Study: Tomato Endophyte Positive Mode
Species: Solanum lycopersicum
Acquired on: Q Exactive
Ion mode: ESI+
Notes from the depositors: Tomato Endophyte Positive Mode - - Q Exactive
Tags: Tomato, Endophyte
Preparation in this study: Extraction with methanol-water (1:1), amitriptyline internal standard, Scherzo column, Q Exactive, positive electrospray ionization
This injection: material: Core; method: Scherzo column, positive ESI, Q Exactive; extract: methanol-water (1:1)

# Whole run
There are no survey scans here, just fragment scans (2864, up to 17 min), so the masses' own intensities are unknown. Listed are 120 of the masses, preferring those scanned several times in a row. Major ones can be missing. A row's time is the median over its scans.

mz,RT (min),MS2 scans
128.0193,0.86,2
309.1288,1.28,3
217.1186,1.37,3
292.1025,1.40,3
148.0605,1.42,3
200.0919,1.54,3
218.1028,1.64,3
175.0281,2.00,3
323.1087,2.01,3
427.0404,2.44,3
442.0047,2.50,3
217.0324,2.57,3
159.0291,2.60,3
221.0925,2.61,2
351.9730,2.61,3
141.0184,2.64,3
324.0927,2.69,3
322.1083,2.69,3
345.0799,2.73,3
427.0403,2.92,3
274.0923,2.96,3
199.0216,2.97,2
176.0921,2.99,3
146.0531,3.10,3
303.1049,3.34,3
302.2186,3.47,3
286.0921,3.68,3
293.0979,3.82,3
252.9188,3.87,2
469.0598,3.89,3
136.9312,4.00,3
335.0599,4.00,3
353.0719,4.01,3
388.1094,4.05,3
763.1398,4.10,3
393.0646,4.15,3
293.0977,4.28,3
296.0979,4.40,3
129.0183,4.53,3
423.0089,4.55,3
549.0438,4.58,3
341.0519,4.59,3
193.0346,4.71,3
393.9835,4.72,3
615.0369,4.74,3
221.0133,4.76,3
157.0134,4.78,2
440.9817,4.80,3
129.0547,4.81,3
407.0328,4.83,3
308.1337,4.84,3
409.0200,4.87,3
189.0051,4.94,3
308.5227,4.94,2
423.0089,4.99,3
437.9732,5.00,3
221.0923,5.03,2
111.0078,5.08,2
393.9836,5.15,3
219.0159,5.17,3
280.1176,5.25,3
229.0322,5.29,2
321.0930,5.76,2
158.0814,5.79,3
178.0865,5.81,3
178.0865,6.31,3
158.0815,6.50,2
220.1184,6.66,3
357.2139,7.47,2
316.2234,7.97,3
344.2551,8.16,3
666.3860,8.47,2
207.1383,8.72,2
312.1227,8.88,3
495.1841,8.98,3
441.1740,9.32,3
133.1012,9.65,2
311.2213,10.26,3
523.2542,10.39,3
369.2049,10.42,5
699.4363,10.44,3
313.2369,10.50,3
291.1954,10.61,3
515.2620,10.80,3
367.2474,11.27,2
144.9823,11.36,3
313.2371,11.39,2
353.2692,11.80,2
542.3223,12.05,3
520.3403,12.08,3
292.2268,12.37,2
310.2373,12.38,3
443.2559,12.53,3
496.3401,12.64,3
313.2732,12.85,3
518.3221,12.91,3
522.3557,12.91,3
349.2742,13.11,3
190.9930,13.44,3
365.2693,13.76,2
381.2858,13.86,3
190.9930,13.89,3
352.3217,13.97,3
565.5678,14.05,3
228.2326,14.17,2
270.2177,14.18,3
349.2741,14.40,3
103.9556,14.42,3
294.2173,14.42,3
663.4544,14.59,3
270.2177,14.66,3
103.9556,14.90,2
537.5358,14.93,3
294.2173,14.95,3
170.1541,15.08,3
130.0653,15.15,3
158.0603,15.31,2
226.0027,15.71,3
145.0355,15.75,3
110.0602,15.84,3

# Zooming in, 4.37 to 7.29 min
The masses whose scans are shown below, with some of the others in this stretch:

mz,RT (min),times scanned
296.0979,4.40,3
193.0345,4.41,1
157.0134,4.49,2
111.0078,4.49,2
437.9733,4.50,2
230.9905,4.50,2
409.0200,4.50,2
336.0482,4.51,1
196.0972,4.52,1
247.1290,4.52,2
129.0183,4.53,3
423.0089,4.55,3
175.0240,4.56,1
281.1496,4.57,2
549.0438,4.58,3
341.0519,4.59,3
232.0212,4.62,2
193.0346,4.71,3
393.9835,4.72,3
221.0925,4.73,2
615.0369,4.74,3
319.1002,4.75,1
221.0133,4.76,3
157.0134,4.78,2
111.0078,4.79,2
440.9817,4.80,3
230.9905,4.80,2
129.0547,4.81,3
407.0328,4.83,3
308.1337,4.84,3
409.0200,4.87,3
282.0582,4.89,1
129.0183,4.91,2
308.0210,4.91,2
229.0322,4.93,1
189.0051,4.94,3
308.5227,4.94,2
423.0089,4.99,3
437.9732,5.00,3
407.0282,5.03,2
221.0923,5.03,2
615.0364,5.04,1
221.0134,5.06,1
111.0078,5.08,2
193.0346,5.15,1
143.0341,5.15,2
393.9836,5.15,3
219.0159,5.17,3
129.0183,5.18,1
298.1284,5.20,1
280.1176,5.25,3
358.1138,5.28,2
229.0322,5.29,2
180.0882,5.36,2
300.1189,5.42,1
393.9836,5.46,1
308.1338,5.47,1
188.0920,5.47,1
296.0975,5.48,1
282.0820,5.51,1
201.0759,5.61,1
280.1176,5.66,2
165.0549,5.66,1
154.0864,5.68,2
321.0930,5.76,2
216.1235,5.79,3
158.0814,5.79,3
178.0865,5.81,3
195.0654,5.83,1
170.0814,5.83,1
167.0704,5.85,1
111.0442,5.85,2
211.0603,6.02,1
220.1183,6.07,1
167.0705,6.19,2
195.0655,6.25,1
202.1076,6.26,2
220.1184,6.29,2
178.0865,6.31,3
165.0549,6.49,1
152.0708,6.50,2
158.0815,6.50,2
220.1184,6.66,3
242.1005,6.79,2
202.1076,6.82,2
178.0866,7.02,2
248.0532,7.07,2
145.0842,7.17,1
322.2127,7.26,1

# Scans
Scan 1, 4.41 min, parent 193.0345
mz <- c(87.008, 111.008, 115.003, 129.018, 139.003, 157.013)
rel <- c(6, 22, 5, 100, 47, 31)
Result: Putatively Citric acid (C6H8O7, [M+H]+): O=C(O)CC(O)(CC(=O)O)C(=O)O. Class: Organic acids and derivatives / Carboxylic acids and derivatives.
Fragment ions:
157.013: C6H5O5+ loss of 2 H2O
129.018: C5H5O4+ loss of CH2O2 + H2O
115.003: C4H3O4+ loss of C2H6O3
111.008: C5H3O3+
87.008: C3H3O3+ loss of C3H6O4

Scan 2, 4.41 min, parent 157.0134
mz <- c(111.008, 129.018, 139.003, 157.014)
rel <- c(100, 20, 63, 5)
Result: Elutes with scan 1, and the two masses fit one molecule, C6H8O7, as [M+H]+ there and [M+H-2H2O]+ here. That would make the ion C6H5O5+.
Fragment ions:
157.014: precursor
129.018: C5H5O4+ loss of CO
111.008: C5H3O3+ loss of CH2O2

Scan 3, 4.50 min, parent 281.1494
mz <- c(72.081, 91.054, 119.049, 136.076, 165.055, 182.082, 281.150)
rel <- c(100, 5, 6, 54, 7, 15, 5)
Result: C14H20N2O4, seen as [M+H]+. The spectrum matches Val-Tyr, CC(C)C(N)C(=O)NC(Cc1ccc(O)cc1)C(=O)O (MSI level 2). A positional isomer or stereoisomer could give the same spectrum. Class: Organic acids and derivatives / Carboxylic acids and derivatives.
Fragment ions:
281.150: precursor
182.082: C9H12NO3+ loss of C5H9NO
165.055: C9H9O3+ loss of C5H12N2O
136.076: C8H10NO+ tyrosine immonium
119.049: C8H7O+ loss of C6H14N2O3
91.054: C7H7+ benzyl/tropylium
72.081: C4H10N+ valine immonium

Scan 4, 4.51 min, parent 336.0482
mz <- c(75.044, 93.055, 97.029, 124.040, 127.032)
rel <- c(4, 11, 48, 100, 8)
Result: [M+H]+ of C11H14NO9P, probably nicotinate mononucleotide, O=C([O-])c1ccc[n+](C2OC(COP(=O)(O)O)C(O)C2O)c1. (p = 0.74).
Fragment ions:
124.040: C6H6NO2+
97.029: C5H5O2+
93.055: C3H9O3+
75.044: C3H7O2+
Chance of each structure for C11H14NO9P [M+H]+:
nicotinate mononucleotide, O=C([O-])c1ccc[n+](C2OC(COP(=O)(O)O)C(O)C2O)c1 74%
O=C(O)c1cccc[n+]1C1OC(COP(=O)([O-])O)C(O)C1O 9%
O=C(OC1OC(COP(=O)(O)O)C(O)C1O)c1cccnc1 5%
COP(=O)([O-])OC1OC([n+]2cccc(C(=O)O)c2)C(O)C1O 3%
something else 9%

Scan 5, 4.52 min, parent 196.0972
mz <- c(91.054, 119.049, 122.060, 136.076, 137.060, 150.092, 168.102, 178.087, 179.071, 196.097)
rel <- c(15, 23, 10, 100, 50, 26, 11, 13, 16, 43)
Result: [M+H]+ of C10H13NO3. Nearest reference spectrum Tyrosine methyl ester, COC(=O)C(N)Cc1ccc(O)cc1; the fit is partial, so an isomer is as likely. Belongs to Organic acids and derivatives > Carboxylic acids and derivatives.
Fragment ions:
196.097: precursor
179.071: C10H11O3+ loss of NH3
137.060: C8H9O2+ loss of C2H5NO
136.076: C8H10NO+ loss of C2H4O2
119.049: C8H7O+ loss of C2H7NO2
91.054: C7H7+ loss of C3H7NO3

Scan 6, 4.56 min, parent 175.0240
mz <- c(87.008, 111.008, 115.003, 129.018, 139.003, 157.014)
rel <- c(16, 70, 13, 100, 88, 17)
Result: Ion formula C6H7O6+; adduct and structure open. Possibly formed in the source. (p = 1.00).
Fragment ions:
157.014: C6H5O5+ loss of H2O
129.018: C5H5O4+ loss of CH2O2
115.003: C4H3O4+ loss of C2H4O2
111.008: C5H3O3+ loss of CH2O2 + H2O
87.008: C3H3O3+ loss of C3H4O3

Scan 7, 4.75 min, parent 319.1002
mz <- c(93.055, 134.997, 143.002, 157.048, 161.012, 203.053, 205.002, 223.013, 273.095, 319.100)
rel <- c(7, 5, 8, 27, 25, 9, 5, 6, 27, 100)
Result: Likely formula C11H20O9 ([M+Na]+, ion C11H20NaO9+). (p = 0.97).
Fragment ions:
319.100: precursor
273.095: C10H18NaO7+ loss of CH2O2
203.053: C6H12NaO6+ loss of C5H8O3
157.048: C5H10NaO4+ loss of C6H10O5
93.055: C3H9O3+

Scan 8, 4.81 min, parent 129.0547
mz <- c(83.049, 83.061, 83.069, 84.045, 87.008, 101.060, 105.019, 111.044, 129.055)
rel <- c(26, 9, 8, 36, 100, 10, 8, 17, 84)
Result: Ion formula C6H9O3+; adduct and structure open. (p = 1.00).
Fragment ions:
129.055: precursor
111.044: C6H7O2+ loss of H2O
101.060: C5H9O2+ loss of CO
87.008: C3H3O3+ loss of C3H6
83.049: C5H7O+ loss of CH2O2
Chance of each structure for C6H8O3 [M+H]+:
6-methyloxane-2,4-dione, CC1CC(=O)CC(=O)O1 9%
2-ethyl-3-hydroxy-2H-furan-5-one, CCC1OC(=O)C=C1O 5%
something else 86%

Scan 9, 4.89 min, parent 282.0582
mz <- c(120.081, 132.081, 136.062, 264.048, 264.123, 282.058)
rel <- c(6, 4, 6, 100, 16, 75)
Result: Neutral losses: H2O to 264.048. Candidate ion formulas, none certain: C10H13NNaO7+, score 0.72; C16H12NO2S+, score 0.27. Top candidate: [M+Na]+ of C10H13NO7. Assuming C10H13NNaO7+: peaks explained: 264.048 C10H11NNaO6+, 120.081 C8H10N+. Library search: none.

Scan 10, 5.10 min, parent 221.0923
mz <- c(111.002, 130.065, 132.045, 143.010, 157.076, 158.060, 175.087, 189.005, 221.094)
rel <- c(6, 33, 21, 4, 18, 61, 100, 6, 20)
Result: Likely formula C11H12N2O3 ([M+H]+, ion C11H13N2O3+). (p = 0.95).
Fragment ions:
221.094: precursor
175.087: C10H11N2O+ loss of CH2O2
158.060: C10H8NO+ loss of CH5NO2
157.076: C10H9N2+ loss of CH2O2 + H2O
132.045: C8H6NO+ loss of C3H7NO2
130.065: C9H8N+ loss of C2H5NO3
Chance of each structure for C11H12N2O3 [M+H]+:
Oxindolylalanine, NC(CC1C(=O)Nc2ccccc21)C(=O)O 58%
O=C(O)C1CC2c3ccccc3NOC2N1 4%
2-(3-amino-2-oxo-3,4-dihydro-1H-quinolin-4-yl)acetic acid, NC1C(=O)Nc2ccccc2C1CC(=O)O 4%
O=C(O)C1CC2(O)c3ccccc3NC2N1 3%
something else 31%

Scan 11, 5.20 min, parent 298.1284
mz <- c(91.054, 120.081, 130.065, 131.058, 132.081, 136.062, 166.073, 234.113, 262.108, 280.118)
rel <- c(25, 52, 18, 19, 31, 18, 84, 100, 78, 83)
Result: Likely formula C14H19NO6 ([M+H]+, ion C14H20NO6+). (p = 0.96). Likely class: Carboxylic acids and derivatives.
Fragment ions:
280.118: C14H18NO5+ loss of H2O
262.108: C14H16NO4+ loss of 2 H2O
234.113: C13H16NO3+ loss of CH2O2 + H2O
132.081: C9H10N+ loss of C5H10O6
130.065: C9H8N+ loss of C5H12O6
120.081: C8H10N+ loss of C6H10O6
91.054: C7H7+
Chance of each structure for C14H19NO6 [M+H]+:
O=C(O)C(Cc1ccccc1)NCC(=O)C(O)C(O)CO 17%
O=C(O)C(Cc1ccccc1)NCC1(O)OCC(O)C1O 14%
something else 69%

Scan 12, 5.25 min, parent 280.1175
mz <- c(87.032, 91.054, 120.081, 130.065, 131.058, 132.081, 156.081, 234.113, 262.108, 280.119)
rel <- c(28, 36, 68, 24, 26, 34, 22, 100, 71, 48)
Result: Appears at about the same time as scan 11, and the two masses fit one molecule, C14H19NO6, as [M+H]+ there and [M+H-H2O]+ here. That would make the ion C14H18NO5+.
Fragment ions:
280.119: precursor
262.108: C14H16NO4+ loss of H2O
234.113: C13H16NO3+ loss of CH2O2
156.081: C11H10N+ loss of C3H8O5
132.081: C9H10N+ loss of C5H8O5
130.065: C9H8N+ loss of C5H10O5
120.081: C8H10N+ loss of C6H8O5
91.054: C7H7+ loss of C7H11NO5

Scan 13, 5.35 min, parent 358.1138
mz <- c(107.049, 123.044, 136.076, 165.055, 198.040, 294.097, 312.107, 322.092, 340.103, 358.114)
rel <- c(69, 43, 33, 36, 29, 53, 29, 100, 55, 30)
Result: Likely formula C15H19NO9 ([M+H]+, ion C15H20NO9+). (p = 0.99). Likely class: Carboxylic acids and derivatives.
Fragment ions:
358.114: precursor
340.103: C15H18NO8+ loss of H2O
322.092: C15H16NO7+ loss of 2 H2O
312.107: C14H18NO7+ loss of CH2O2
294.097: C14H16NO6+ loss of CH2O2 + H2O
198.040: C8H8NO5+ loss of C7H12O4
165.055: C9H9O3+ loss of C6H11NO6
136.076: C8H10NO+
123.044: C7H7O2+
107.049: C7H7O+
Chance of each structure for C15H19NO9 [M+H]+:
O=C(O)C(Cc1ccc(O)cc1)NC(=O)C1OC(O)C(O)C(O)C1O (in silico) 17%
something else 83%

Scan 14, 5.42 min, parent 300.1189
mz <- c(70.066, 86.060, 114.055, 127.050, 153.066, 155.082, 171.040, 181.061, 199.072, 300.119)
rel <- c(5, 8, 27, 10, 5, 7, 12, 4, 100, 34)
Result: Likely formula C12H17N3O6 ([M+H]+, ion C12H18N3O6+). (p = 0.89). Likely class: Carboxylic acids and derivatives.
Fragment ions:
300.119: precursor
199.072: C8H11N2O4+ loss of C4H7NO2
181.061: C8H9N2O3+ loss of C4H9NO3
171.040: C6H7N2O4+ loss of C6H11NO2
155.082: C7H11N2O2+ loss of C5H7NO4
153.066: C7H9N2O2+ loss of C5H9NO4
127.050: C5H7N2O2+ loss of C7H11NO4
114.055: C5H8NO2+ loss of C7H10N2O4
86.060: C4H8NO+
70.066: C4H8N+

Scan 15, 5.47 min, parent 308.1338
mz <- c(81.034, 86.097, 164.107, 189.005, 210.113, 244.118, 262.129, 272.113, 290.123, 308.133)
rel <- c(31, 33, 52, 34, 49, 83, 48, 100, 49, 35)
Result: Likely formula C12H21NO8 ([M+H]+, ion C12H22NO8+). (p = 0.92). Likely class: Carboxylic acids and derivatives.
Fragment ions:
308.133: precursor
290.123: C12H20NO7+ loss of H2O
272.113: C12H18NO6+ loss of 2 H2O
262.129: C11H20NO6+ loss of CH2O2
244.118: C11H18NO5+ loss of CH2O2 + H2O
210.113: C11H16NO3+
164.107: C10H14NO+
86.097: C5H12N+
81.034: C5H5O+
Chance of each structure for C12H21NO8 [M+H]+:
CC(C)CC(NC(=O)C(O)C(O)C(O)C(O)C=O)C(=O)O (in silico) 11%
CC(C)CC(NC(=O)C1OC(O)C(O)C(O)C1O)C(=O)O (in silico) 5%
something else 84%

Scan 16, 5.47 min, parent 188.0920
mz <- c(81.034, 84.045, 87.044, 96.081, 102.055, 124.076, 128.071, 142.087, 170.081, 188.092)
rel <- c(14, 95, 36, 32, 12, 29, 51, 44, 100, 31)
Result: Likely formula C8H13NO4 ([M+H]+, ion C8H14NO4+). (p = 0.78).
Fragment ions:
188.092: precursor
170.081: C8H12NO3+ loss of H2O
142.087: C7H12NO2+ loss of CH2O2
128.071: C6H10NO2+ loss of C2H4O2
124.076: C7H10NO+ loss of CH2O2 + H2O
102.055: C4H8NO2+ loss of C4H6O2
96.081: C6H10N+ loss of C2H4O4
87.044: C4H7O2+ loss of C4H7NO2
84.045: C4H6NO+ loss of C4H8O3
81.034: C5H5O+ loss of C3H9NO3

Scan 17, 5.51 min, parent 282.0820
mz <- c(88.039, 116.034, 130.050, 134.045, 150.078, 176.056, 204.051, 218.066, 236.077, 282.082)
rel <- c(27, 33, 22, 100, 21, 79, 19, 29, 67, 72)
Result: Likely formula C9H15NO9 ([M+H]+, ion C9H16NO9+). (p = 0.99). Likely class: Carboxylic acids and derivatives.
Fragment ions:
282.082: precursor
236.077: C8H14NO7+ loss of CH2O2
218.066: C8H12NO6+ loss of CH2O2 + H2O
204.051: C7H10NO6+ loss of C2H6O3
176.056: C6H10NO5+ loss of C3H6O4
134.045: C4H8NO4+ loss of C5H8O5
130.050: C5H8NO3+ loss of C4H8O6
116.034: C4H6NO3+ loss of C5H10O6
88.039: C3H6NO2+ loss of C6H10O7

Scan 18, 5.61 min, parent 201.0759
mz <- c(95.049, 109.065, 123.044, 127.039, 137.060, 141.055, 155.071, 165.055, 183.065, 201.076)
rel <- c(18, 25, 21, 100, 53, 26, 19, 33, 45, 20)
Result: Ion formula C9H13O5+; adduct and structure open. (p = 0.99).
Fragment ions:
201.076: precursor
183.065: C9H11O4+ loss of H2O
165.055: C9H9O3+ loss of 2 H2O
155.071: C8H11O3+ loss of CH2O2
141.055: C7H9O3+ loss of C2H4O2
137.060: C8H9O2+ loss of CH2O2 + H2O
127.039: C6H7O3+ loss of C3H6O2
123.044: C7H7O2+ loss of C2H6O3
109.065: C7H9O+ loss of C2H4O4
95.049: C6H7O+ loss of C3H6O4

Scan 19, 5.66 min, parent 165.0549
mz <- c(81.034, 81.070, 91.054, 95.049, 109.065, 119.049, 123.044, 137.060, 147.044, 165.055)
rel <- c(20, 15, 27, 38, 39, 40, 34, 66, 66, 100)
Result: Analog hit: Hydroxyphenyllactic acid | O=C(O)C(O)Cc1ccc(O)cc1 | [M+H]+ | delta -18.0106 | -H2O. Ion formula C9H9O3+. Treat the relationship as a lead only.
Fragment ions:
165.055: precursor
147.044: C9H7O2+ loss of H2O
137.060: C8H9O2+ loss of CO
123.044: C7H7O2+ loss of C2H2O
119.049: C8H7O+ loss of CH2O2
109.065: C7H9O+ loss of C2O2
95.049: C6H7O+ loss of C3H2O2
91.054: C7H7+ loss of C2H2O3
81.070: C6H9+ loss of C3O3

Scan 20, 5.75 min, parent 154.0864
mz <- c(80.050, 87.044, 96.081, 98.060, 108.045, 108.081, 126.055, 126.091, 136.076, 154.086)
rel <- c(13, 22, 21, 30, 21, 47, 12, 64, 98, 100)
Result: Ion formula C8H12NO2+; adduct and structure open. (p = 1.00).
Fragment ions:
154.086: precursor
136.076: C8H10NO+ loss of H2O
126.091: C7H12NO+ loss of CO
126.055: C6H8NO2+ loss of C2H4
108.081: C7H10N+ loss of CH2O2
108.045: C6H6NO+ loss of C2H6O
98.060: C5H8NO+ loss of C3H4O
96.081: C6H10N+ loss of C2H2O2
87.044: C4H7O2+ loss of C4H5N
80.050: C5H6N+ loss of C3H6O2

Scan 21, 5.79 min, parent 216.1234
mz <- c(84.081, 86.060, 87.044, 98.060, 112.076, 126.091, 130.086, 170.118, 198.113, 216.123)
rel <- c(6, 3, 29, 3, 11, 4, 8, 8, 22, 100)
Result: Likely formula C10H17NO4 ([M+H]+, ion C10H18NO4+). (p = 0.86).
Fragment ions:
216.123: precursor
198.113: C10H16NO3+ loss of H2O
170.118: C9H16NO2+ loss of CH2O2
130.086: C6H12NO2+ loss of C4H6O2
126.091: C7H12NO+ loss of C3H6O3
112.076: C6H10NO+ loss of C4H8O3
98.060: C5H8NO+ loss of C5H10O3
87.044: C4H7O2+ loss of C6H11NO2
86.060: C4H8NO+ loss of C6H10O3
84.081: C5H10N+ loss of C5H8O4

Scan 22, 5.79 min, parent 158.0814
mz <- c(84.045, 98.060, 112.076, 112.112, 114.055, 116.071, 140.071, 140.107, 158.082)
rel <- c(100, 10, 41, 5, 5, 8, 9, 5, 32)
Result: Ion formula C7H12NO3+; adduct and structure open. (p = 0.99).
Fragment ions:
158.082: precursor
140.071: C7H10NO2+ loss of H2O
116.071: C5H10NO2+ loss of C2H2O
114.055: C5H8NO2+ loss of C2H4O
112.076: C6H10NO+ loss of CH2O2
98.060: C5H8NO+ loss of C2H4O2
84.045: C4H6NO+ loss of C3H6O2

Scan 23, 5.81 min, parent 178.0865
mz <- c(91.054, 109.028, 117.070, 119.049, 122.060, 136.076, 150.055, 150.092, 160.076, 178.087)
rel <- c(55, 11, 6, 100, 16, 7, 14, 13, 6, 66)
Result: Ion formula C10H12NO2+; adduct and structure open. (p = 1.00).
Fragment ions:
178.087: precursor
160.076: C10H10NO+ loss of H2O
150.092: C9H12NO+ loss of CO
150.055: C8H8NO2+ loss of C2H4
136.076: C8H10NO+ loss of C2H2O
122.060: C7H8NO+ loss of C3H4O
119.049: C8H7O+ loss of C2H5NO
117.070: C9H9+ loss of CH3NO2
109.028: C6H5O2+ loss of C4H7N
91.054: C7H7+ loss of C3H5NO2

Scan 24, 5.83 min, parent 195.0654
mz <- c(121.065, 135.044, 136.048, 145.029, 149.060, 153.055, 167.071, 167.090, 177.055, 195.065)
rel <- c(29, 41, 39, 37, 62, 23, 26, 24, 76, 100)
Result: Likely formula C10H10O4 ([M+H]+, ion C10H11O4+). (p = 0.83).
Fragment ions:
195.065: precursor
177.055: C10H9O3+ loss of H2O
167.071: C9H11O3+ loss of CO
153.055: C8H9O3+ loss of C2H2O
149.060: C9H9O2+ loss of CH2O2
145.029: C9H5O2+
135.044: C8H7O2+ loss of C2H4O2
121.065: C8H9O+ loss of C2H2O3

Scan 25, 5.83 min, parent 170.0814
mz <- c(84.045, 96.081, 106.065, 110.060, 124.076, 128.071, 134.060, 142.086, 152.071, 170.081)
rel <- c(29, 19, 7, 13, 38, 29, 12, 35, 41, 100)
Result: Ion formula C8H12NO3+; adduct and structure open. (p = 0.99).
Fragment ions:
170.081: precursor
152.071: C8H10NO2+ loss of H2O
142.086: C7H12NO2+ loss of CO
134.060: C8H8NO+ loss of 2 H2O
128.071: C6H10NO2+ loss of C2H2O
124.076: C7H10NO+ loss of CH2O2
110.060: C6H8NO+ loss of C2H4O2
106.065: C7H8N+ loss of CH2O2 + H2O
96.081: C6H10N+ loss of C2H2O3
84.045: C4H6NO+ loss of C4H6O2

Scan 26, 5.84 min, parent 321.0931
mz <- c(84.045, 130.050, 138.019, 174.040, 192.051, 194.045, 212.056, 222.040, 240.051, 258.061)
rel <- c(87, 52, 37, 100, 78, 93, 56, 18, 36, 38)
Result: Likely formula C11H16N2O9 ([M+H]+, ion C11H17N2O9+). (p = 1.00). Likely class: Carboxylic acids and derivatives.
Fragment ions:
258.061: C10H12NO7+ loss of CH5NO2
240.051: C10H10NO6+
222.040: C10H8NO5+
212.056: C9H10NO5+ loss of C2H7NO4
194.045: C9H8NO4+
192.051: C6H10NO6+ loss of C5H7NO3
174.040: C6H8NO5+ loss of C5H9NO4
138.019: C6H4NO3+ loss of C5H13NO6
130.050: C5H8NO3+ loss of C6H9NO6
84.045: C4H6NO+

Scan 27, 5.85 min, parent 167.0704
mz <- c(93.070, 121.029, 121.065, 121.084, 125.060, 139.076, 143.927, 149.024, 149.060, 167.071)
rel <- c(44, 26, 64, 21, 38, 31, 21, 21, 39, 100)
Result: Ion formula C9H11O3+; adduct and structure open. (p = 1.00).
Fragment ions:
167.071: precursor
149.060: C9H9O2+ loss of H2O
139.076: C8H11O2+ loss of CO
125.060: C7H9O2+ loss of C2H2O
121.065: C8H9O+ loss of CH2O2
121.029: C7H5O2+ loss of C2H6O
93.070: C7H9+ loss of C2H2O3

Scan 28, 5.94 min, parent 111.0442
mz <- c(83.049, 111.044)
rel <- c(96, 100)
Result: Ion formula C6H7O2+; adduct and structure open. (p = 1.00).
Fragment ions:
111.044: precursor
83.049: C5H7O+ loss of CO

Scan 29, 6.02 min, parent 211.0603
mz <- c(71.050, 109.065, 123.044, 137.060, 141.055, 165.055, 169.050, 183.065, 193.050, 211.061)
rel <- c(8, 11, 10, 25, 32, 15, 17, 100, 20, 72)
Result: Ion formula C10H11O5+; adduct and structure open. (p = 1.00).
Fragment ions:
211.061: precursor
193.050: C10H9O4+ loss of H2O
183.065: C9H11O4+ loss of CO
169.050: C8H9O4+ loss of C2H2O
165.055: C9H9O3+ loss of CH2O2
141.055: C7H9O3+ loss of C3H2O2
137.060: C8H9O2+ loss of C2H2O3
123.044: C7H7O2+ loss of C3H4O3
109.065: C7H9O+ loss of C3H2O4
71.050: C4H7O+ loss of C6H4O4

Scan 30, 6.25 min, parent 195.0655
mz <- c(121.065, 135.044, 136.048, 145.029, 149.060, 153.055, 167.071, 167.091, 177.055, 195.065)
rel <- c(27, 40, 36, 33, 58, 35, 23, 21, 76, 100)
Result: Likely formula C10H10O4 ([M+H]+, ion C10H11O4+). (p = 0.83).
Fragment ions:
195.065: precursor
177.055: C10H9O3+ loss of H2O
167.071: C9H11O3+ loss of CO
153.055: C8H9O3+ loss of C2H2O
149.060: C9H9O2+ loss of CH2O2
145.029: C9H5O2+
135.044: C8H7O2+ loss of C2H4O2
121.065: C8H9O+ loss of C2H2O3

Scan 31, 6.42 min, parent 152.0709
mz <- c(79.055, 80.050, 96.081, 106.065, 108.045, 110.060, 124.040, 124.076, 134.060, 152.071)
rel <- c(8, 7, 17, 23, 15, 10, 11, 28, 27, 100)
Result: Ion formula C8H10NO2+; adduct and structure open. (p = 1.00).
Fragment ions:
152.071: precursor
134.060: C8H8NO+ loss of H2O
124.076: C7H10NO+ loss of CO
124.040: C6H6NO2+ loss of C2H4
110.060: C6H8NO+ loss of C2H2O
108.045: C6H6NO+ loss of C2H4O
106.065: C7H8N+ loss of CH2O2
96.081: C6H10N+ loss of C2O2
80.050: C5H6N+ loss of C3H4O2
79.055: C6H7+ loss of C2H3NO2

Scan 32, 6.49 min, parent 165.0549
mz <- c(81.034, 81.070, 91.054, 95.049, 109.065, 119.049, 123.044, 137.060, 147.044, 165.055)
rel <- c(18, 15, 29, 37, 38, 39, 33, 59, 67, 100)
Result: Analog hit: Hydroxyphenyllactic acid | O=C(O)C(O)Cc1ccc(O)cc1 | [M+H]+ | delta -18.0106 | -H2O. Ion formula C9H9O3+. The scaffold is a hypothesis.
Fragment ions:
165.055: precursor
147.044: C9H7O2+ loss of H2O
137.060: C8H9O2+ loss of CO
123.044: C7H7O2+ loss of C2H2O
119.049: C8H7O+ loss of CH2O2
109.065: C7H9O+ loss of C2O2
95.049: C6H7O+ loss of C3H2O2
91.054: C7H7+ loss of C2H2O3
81.070: C6H9+ loss of C3O3

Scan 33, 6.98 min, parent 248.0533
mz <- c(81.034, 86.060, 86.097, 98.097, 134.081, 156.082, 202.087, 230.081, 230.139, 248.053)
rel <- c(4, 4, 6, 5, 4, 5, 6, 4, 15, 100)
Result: Ion formula C10H11NNaO5+; adduct and structure open. This ion alone may not settle the call.

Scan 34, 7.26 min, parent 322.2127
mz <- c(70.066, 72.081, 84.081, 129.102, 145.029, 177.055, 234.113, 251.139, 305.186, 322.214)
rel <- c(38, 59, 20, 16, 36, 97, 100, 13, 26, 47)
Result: Likely formula C17H27N3O3 ([M+H]+, ion C17H28N3O3+). (p = 0.96).
Fragment ions:
322.214: precursor
305.186: C17H25N2O3+ loss of NH3
251.139: C13H19N2O3+ loss of C4H9N
234.113: C13H16NO3+ loss of C4H12N2
177.055: C10H9O3+ loss of C7H19N3
145.029: C9H5O2+
129.102: C6H13N2O+ loss of C11H15NO2
84.081: C5H10N+
72.081: C4H10N+
70.066: C4H8N+
Chance of each structure for C17H27N3O3 [M+H]+:
COc1cc(C=CC(=O)NCCCNCCCCN)ccc1O (in silico) 18%
COc1cc(C=CC(=O)NCCCCNCCCN)ccc1O 16%
something else 66%

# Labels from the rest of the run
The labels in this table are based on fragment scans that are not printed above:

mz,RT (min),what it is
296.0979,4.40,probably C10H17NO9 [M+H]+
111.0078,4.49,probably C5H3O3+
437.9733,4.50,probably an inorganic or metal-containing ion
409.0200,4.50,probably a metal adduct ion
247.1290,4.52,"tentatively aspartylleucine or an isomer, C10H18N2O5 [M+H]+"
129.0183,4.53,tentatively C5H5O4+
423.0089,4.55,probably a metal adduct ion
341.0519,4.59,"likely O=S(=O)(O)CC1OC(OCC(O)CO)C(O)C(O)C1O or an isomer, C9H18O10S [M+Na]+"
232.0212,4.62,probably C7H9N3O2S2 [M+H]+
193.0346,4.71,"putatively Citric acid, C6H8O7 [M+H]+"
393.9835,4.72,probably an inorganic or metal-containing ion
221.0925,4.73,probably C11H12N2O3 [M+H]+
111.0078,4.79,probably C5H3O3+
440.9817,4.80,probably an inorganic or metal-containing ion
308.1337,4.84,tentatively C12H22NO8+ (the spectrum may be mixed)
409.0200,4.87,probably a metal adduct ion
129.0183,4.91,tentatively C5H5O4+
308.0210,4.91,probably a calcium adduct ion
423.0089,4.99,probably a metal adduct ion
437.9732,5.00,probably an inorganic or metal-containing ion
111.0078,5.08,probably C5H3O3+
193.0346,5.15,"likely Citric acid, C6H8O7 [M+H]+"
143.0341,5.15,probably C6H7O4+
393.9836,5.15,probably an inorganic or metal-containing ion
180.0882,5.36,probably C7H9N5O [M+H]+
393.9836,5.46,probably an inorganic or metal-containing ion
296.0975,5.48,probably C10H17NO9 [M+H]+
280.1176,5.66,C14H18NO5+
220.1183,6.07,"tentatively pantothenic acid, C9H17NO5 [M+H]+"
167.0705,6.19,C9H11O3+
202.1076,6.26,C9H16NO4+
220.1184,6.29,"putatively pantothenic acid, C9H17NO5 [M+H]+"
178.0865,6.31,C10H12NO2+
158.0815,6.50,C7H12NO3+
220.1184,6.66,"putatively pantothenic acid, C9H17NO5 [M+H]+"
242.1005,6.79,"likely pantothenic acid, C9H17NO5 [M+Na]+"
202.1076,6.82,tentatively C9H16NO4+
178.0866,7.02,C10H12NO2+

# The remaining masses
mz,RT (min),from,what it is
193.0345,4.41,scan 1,"putatively Citric acid, C6H8O7 [M+H]+"
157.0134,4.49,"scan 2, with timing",probably [M+H-2H2O]+ of the molecule that gives 193.0345 (putatively Citric acid)
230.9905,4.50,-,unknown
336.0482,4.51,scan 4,"likely nicotinate mononucleotide, C11H14NO9P [M+H]+"
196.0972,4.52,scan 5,"tentatively Tyrosine methyl ester or an isomer, C10H13NO3 [M+H]+"
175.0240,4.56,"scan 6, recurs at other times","C6H7O6+ (perhaps background, or a peak's tail)"
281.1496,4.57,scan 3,"putatively Val-Tyr, C14H20N2O4 [M+H]+"
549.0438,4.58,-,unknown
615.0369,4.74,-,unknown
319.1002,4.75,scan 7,probably C11H20O9 [M+Na]+
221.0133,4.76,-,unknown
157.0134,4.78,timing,probably [M+H-2H2O]+ of the molecule that gives 193.0346 (putatively Citric acid)
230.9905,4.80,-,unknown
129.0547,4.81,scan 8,C6H9O3+
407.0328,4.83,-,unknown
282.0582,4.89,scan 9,unknown
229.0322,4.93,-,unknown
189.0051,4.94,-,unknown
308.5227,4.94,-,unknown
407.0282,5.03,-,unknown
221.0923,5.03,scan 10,probably C11H12N2O3 [M+H]+
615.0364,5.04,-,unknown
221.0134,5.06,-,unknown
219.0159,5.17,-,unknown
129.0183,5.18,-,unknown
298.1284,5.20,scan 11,probably C14H19NO6 [M+H]+
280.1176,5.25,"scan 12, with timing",probably [M+H-H2O]+ of the molecule that gives 298.1284 (C14H19NO6)
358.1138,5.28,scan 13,probably C15H19NO9 [M+H]+
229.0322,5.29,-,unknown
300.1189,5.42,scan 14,probably C12H17N3O6 [M+H]+
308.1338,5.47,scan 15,probably C12H21NO8 [M+H]+
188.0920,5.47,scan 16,probably C8H13NO4 [M+H]+
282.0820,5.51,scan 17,probably C9H15NO9 [M+H]+
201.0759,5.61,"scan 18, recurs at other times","C9H13O5+ (perhaps background, or a peak's tail)"
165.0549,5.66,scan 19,C9H9O3+
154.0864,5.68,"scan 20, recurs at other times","C8H12NO2+ (perhaps background, or a peak's tail)"
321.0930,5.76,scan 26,probably C11H16N2O9 [M+H]+
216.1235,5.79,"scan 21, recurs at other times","probably C10H17NO4 [M+H]+ (perhaps background, or a peak's tail)"
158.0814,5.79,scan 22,C7H12NO3+
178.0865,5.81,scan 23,C10H12NO2+
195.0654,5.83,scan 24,probably C10H10O4 [M+H]+
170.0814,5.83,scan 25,C8H12NO3+
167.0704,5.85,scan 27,C9H11O3+
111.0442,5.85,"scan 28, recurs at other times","C6H7O2+ (perhaps background, or a peak's tail)"
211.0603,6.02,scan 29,C10H11O5+
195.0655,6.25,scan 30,probably C10H10O4 [M+H]+
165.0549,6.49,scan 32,C9H9O3+
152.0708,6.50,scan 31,C8H10NO2+
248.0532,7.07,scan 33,probably C10H11NNaO5+
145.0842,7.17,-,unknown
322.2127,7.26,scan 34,probably C17H27N3O3 [M+H]+

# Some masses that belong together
- At 4.41 min, 2 masses probably come from one molecule, putatively Citric acid (C6H8O7): 193.0345 [M+H]+ and 157.0134 [M+H-2H2O]+.
- At 4.71 min, 2 masses probably come from one molecule, putatively Citric acid (C6H8O7): 193.0346 [M+H]+ and 157.0134 [M+H-2H2O]+.
- At 5.20 min, 2 masses probably come from one molecule, C14H19NO6: 298.1284 [M+H]+ and 280.1176 [M+H-H2O]+.